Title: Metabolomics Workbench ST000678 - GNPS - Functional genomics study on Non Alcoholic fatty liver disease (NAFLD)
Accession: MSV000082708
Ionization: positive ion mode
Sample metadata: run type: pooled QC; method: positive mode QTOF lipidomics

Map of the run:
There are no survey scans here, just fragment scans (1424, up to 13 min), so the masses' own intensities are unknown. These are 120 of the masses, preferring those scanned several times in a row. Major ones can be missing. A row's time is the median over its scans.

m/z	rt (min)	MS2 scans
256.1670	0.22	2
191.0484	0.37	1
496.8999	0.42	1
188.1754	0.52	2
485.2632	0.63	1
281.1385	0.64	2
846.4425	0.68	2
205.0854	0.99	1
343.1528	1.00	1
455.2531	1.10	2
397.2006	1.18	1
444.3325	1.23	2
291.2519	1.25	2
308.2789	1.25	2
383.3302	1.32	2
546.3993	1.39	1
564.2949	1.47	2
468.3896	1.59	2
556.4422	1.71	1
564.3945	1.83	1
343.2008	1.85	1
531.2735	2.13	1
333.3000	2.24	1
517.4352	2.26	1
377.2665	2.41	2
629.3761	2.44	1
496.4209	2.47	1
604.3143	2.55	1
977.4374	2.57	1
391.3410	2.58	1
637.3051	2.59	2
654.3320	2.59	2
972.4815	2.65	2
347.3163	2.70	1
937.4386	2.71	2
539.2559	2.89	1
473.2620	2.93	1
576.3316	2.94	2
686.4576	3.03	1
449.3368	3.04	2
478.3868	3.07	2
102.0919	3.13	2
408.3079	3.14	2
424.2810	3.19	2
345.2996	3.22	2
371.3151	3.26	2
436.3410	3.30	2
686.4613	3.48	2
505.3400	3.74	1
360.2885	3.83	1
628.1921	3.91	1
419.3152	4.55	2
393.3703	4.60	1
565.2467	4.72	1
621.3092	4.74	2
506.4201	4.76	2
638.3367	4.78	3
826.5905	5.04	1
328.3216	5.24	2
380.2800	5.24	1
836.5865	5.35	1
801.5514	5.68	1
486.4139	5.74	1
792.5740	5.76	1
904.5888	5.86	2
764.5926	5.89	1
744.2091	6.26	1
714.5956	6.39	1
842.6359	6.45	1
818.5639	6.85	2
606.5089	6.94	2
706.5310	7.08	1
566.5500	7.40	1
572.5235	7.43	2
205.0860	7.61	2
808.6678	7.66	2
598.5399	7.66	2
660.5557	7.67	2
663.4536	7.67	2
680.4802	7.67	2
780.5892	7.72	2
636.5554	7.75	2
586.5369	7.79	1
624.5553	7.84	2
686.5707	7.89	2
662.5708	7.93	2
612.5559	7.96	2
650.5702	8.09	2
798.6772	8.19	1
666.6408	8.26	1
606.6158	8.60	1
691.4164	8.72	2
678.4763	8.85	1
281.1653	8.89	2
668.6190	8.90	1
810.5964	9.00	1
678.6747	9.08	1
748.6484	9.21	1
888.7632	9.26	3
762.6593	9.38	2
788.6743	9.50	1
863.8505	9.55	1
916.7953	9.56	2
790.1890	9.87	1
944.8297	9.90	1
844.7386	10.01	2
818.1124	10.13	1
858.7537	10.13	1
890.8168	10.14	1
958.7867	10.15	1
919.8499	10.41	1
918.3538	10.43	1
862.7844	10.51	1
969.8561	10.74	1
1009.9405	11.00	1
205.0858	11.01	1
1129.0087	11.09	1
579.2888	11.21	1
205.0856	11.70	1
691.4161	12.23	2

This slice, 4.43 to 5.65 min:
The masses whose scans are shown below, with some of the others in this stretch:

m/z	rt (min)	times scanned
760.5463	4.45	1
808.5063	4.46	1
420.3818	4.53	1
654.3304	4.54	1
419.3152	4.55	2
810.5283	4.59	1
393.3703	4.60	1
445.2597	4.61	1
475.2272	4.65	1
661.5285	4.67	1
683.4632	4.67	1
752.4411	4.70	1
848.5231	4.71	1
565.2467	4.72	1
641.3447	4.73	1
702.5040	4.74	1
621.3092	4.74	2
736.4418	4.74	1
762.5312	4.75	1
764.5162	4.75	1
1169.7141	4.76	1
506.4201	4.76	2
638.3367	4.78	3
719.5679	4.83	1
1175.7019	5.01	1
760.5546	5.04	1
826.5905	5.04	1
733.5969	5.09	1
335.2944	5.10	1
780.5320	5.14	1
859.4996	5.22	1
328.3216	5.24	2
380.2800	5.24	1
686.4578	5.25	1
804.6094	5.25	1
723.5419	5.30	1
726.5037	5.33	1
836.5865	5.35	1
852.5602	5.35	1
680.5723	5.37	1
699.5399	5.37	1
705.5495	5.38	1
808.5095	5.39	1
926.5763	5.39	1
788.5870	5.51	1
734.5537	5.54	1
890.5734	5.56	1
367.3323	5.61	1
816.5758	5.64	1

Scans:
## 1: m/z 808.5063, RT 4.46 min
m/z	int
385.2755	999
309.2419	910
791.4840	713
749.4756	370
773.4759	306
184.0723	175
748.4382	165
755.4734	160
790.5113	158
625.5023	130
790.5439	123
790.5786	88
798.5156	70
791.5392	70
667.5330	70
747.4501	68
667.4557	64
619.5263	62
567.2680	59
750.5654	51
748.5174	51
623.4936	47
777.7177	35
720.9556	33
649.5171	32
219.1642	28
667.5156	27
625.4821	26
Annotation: Composition C44H75NO10P+; not identified further. Class: Glycerophospholipids.
Assigned peaks:
  791.4840: C44H72O10P+ (loss of NH3)
  773.4759: C44H70O9P+ (loss of H2O + NH3)
  755.4734: C40H70NO10P+•
  749.4756: C42H70O9P+ (loss of C2H5NO)
  625.5023: C37H69O7+ (loss of C7H6NO3P)
  619.5263: C39H71O5+ (loss of C5H4NO5P)
  567.2680: C29H44O9P+
  309.2419: C19H33O3+
  184.0723: C5H15NO4P+

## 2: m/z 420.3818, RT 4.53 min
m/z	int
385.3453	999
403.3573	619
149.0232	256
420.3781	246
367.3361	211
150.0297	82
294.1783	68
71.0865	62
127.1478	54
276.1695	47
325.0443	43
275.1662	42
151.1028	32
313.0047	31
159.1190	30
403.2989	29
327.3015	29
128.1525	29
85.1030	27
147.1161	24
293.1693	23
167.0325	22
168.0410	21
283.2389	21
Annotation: Ion C27H50NO2+, likely [M+NH4]+ of C27H46O2; structure open. Class: Steroids and steroid derivatives.
Possible structures for C27H46O2 [M+NH4]+ (probability):
  5Alpha-Cholestan-3Beta-Ol-6-One, CC(C)CCCC(C)C1CCC2C3CC(=O)C4CC(O)CCC4(C)C3CCC12C (8%)
  7alpha-hydroxy-5beta-cholestan-3-one, CC(C)CCCC(C)C1CCC2C3C(O)CC4CC(=O)CCC4(C)C3CCC12C (7%)
  15-ketocholestane, CC(C)CCCC(C)C1CC(=O)C2C3CCC4CC(O)CCC4(C)C3CCC12C (7%)
  none of these (78%)
Assigned peaks:
  420.3781: precursor
  403.3573: C27H47O2+ (loss of NH3)
  385.3453: C27H45O+ (loss of H2O + NH3)
  367.3361: C27H43+ (loss of 2 H2O + NH3)
  127.1478: C9H19+

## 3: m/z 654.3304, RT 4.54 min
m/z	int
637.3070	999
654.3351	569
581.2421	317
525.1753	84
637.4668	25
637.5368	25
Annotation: [M+NH4]+ of C33H50O8P2; best candidate, uncertain: CC(C)(C)c1ccc(OP2(=O)OCC3(CO2)COP(=O)(Oc2ccc(C(C)(C)C)cc2C(C)(C)C)OC3)c(C(C)(C)C)c1.
Possible structures for C33H50O8P2 [M+NH4]+ (probability):
  CC(C)(C)c1ccc(OP2(=O)OCC3(CO2)COP(=O)(Oc2ccc(C(C)(C)C)cc2C(C)(C)C)OC3)c(C(C)(C)C)c1 (62%)
  none of these (38%)
Assigned peaks:
  654.3351: precursor
  637.3070: C33H51O8P2+ (loss of NH3)
  581.2421: C29H43O8P2+ (loss of C4H11N)

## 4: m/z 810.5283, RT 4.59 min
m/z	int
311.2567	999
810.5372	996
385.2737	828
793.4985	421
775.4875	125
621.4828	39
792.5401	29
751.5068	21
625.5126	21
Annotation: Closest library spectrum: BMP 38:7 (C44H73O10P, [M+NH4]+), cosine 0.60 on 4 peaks; too weak to name it. No confident formula. Mass differences fit NH3 to 793.4985.

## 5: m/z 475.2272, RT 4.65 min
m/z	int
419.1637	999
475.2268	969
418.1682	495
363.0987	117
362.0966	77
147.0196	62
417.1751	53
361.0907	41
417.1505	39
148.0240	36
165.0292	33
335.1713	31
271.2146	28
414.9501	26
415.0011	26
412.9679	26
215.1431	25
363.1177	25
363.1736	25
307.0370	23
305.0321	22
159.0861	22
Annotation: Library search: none. Ranked ion formulas (unconfirmed): C21H35N2O10+ 0.10. Mass differences fit C4H8 to 419.1637.

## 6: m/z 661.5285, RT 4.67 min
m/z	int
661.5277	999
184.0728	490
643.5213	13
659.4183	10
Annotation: [M+H]+ of SM 31:1;O2, C36H73N2O6P (rule-based lipid annotation).
Assigned peaks:
  661.5277: precursor
  184.0728: C5H15NO4P+

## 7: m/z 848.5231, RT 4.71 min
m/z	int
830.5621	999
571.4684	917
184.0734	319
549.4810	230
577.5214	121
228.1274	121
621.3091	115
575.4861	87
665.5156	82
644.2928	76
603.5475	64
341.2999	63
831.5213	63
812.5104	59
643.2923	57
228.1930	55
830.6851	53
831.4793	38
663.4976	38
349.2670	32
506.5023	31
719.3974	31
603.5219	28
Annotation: Formula only (level 4): ion C43H79NO13P+; adduct uncertain.
Assigned peaks:
  665.5156: C36H73O10+ (loss of C7H6NO3P)
  575.4861: C33H67O7+
  571.4684: C37H63O4+
  184.0734: C5H15NO4P+

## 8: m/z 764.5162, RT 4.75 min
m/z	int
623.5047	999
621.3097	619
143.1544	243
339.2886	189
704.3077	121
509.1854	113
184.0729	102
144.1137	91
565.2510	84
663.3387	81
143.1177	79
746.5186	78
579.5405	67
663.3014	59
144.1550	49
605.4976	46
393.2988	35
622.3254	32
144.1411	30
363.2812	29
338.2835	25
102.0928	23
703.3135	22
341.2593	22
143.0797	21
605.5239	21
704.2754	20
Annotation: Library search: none. No confident formula. Small ions: 143.1544 C8H19N2+, 143.1177 C7H15N2O+.

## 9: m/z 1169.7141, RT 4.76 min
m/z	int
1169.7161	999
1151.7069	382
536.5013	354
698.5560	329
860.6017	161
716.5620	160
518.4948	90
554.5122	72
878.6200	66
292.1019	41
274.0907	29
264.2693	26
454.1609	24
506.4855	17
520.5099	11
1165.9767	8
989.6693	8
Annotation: Ion C57H105N2O22+, likely [M+H]+ of C57H104N2O22; structure open. Class: Sphingolipids.
Possible structures for C57H104N2O22 [M+H]+ (probability):
  GM3 t18:0/16:1, CCCCCCCCCC=CCCCCC(=O)NC(COC1OC(CO)C(OC2OC(CO)C(O)C(OC3(C(=O)O)CC(O)C(NC(C)=O)C(C(O)C(O)CO)O3)C2O)C(O)C1O)C(O)C(O)CCCCCCCCCCCCCC (13%)
  CCCCCCCCCCCCCC=CC(O)C(COC1OC(CO)C(OC2OC(CO)C(O)C(OC3(C(=O)O)CC(O)C(NC(C)=O)C(C(O)C(O)CO)O3)C2O)C(O)C1O)NC(=O)C(O)CCCCCCCCCCCCCC (in silico) (3%)
  none of these (84%)
Assigned peaks:
  1169.7161: precursor
  1151.7069: C57H103N2O21+ (loss of H2O)
  878.6200: C46H88NO14+
  698.5560: C40H76NO8+
  518.4948: C34H64NO2+
  292.1019: C11H18NO8+
  274.0907: C11H16NO7+
  264.2693: C18H34N+

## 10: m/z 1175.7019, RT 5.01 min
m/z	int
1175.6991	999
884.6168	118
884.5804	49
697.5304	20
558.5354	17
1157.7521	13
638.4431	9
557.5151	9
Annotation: Ion C57H104N2NaO21+, likely [M+Na]+ of C57H104N2O21; structure open. Another ion of the same compound would help confirm this.
Assigned peaks:
  1175.6991: precursor
  697.5304: C37H74N2NaO8+

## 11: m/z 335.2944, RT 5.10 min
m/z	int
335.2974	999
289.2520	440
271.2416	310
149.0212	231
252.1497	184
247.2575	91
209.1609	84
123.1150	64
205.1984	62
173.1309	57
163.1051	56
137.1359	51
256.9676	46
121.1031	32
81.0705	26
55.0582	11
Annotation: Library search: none. No confident formula. Mass differences fit C2H6O to 289.2520. Small ions: 81.0705 C6H9+.

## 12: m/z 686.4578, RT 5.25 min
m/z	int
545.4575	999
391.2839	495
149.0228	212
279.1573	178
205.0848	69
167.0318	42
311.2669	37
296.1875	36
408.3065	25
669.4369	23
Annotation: Best ion formula, uncertain: C40H64NO8+. Another ion of the same compound would help confirm this.
Assigned peaks:
  545.4575: C35H61O4+ (loss of C5H3NO4)
  391.2839: C24H39O4+
  279.1573: C16H23O4+
  205.0848: C12H13O3+
  149.0228: C8H5O3+

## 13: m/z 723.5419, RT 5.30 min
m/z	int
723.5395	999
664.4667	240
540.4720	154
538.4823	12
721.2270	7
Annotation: Ion C39H77N2NaO6P+, likely [M+Na]+ of C39H77N2O6P; structure open. Class: Sphingolipids.
Assigned peaks:
  723.5395: precursor
  664.4667: C36H68NNaO6P+ (loss of C3H9N)
  540.4720: C34H63NNaO2+ (loss of C5H14NO4P)

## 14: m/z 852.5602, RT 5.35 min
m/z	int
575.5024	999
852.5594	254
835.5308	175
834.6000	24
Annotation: Ion C43H83NO13P+, likely [M+NH4]+ of C43H79O13P; structure open. Class: Glycerophospholipids.
Assigned peaks:
  852.5594: precursor
  835.5308: C43H80O13P+ (loss of NH3)
  575.5024: C37H67O4+

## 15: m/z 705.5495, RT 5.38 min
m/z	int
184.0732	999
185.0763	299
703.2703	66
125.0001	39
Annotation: Ion C38H78N2O7P+, likely [M+H]+ of C38H77N2O7P; structure open.
Assigned peaks:
  184.0732: C5H15NO4P+

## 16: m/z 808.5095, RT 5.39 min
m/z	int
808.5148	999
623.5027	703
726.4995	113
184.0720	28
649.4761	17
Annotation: Fragments are those of a phosphatidylserine. Mass fits PS 38:6, C44H74NO10P, as [M+H]+.

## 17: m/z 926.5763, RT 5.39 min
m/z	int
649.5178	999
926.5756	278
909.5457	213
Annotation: Ion C49H85NO13P+, likely [M+NH4]+ of C49H81O13P; structure open. Class: Glycerophospholipids.
Assigned peaks:
  926.5756: precursor
  909.5457: C49H82O13P+ (loss of NH3)

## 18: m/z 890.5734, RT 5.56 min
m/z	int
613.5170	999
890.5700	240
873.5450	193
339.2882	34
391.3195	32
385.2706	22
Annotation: PI 37:4, C46H81O13P, [M+NH4]+; phosphatidylinositol by its class-specific fragments.
Assigned peaks:
  890.5700: precursor
  873.5450: C46H82O13P+ (loss of NH3)
  613.5170: C40H69O4+

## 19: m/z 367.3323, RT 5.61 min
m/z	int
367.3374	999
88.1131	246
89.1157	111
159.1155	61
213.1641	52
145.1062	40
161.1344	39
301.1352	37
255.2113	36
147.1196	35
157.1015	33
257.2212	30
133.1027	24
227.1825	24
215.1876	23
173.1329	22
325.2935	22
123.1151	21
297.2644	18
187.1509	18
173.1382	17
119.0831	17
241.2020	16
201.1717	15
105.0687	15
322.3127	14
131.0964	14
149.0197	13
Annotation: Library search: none. No confident formula. Small ions: 157.1015 C12H13+.

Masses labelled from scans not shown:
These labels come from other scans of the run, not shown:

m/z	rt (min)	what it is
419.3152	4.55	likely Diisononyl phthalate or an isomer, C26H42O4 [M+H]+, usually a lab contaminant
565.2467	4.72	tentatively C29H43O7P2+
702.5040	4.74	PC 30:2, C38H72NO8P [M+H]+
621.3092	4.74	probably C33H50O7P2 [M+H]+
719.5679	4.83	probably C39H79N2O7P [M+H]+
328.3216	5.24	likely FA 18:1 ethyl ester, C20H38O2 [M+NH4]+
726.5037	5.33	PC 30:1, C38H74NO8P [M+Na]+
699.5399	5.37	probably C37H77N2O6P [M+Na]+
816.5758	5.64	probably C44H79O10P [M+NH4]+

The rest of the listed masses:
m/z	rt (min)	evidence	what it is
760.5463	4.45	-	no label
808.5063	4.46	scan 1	C44H75NO10P+
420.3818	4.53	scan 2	probably C27H46O2 [M+NH4]+
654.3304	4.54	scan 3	tentatively CC(C)(C)c1ccc(OP2(=O)OCC3(CO2)COP(=O)(Oc2ccc(C(C)(C)C)cc2C(C)(C)C)OC3)c(C(C)(C)C)c1, C33H50O8P2 [M+NH4]+, usually a lab contaminant
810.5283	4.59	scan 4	no label
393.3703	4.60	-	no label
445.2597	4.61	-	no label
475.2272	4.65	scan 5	no label
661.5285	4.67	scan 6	SM 31:1;O2, C36H73N2O6P [M+H]+
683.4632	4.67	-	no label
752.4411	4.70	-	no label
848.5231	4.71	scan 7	C43H79NO13P+
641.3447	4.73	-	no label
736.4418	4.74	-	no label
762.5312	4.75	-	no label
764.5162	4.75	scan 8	no label
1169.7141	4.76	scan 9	probably C57H104N2O22 [M+H]+
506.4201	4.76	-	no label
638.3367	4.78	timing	probably [M+NH4]+ of the molecule that gives 621.3092 (C33H50O7P2)
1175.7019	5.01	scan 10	probably C57H104N2O21 [M+Na]+
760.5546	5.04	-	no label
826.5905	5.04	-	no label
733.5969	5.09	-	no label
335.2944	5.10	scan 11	no label
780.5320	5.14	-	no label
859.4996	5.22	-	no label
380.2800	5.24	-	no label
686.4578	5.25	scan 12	tentatively C40H64NO8+
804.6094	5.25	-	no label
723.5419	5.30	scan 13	probably C39H77N2O6P [M+Na]+
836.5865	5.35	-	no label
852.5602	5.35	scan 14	probably C43H79O13P [M+NH4]+
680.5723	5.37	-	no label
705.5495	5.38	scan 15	probably C38H77N2O7P [M+H]+
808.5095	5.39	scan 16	PS 38:6, C44H74NO10P [M+H]+
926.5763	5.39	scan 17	probably C49H81O13P [M+NH4]+
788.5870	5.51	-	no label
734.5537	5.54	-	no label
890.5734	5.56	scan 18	PI 37:4, C46H81O13P [M+NH4]+
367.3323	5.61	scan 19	no label

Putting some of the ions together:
- At 4.74 min, 2 masses probably come from one molecule, C33H50O7P2: 621.3092 [M+H]+ and 638.3367 [M+NH4]+.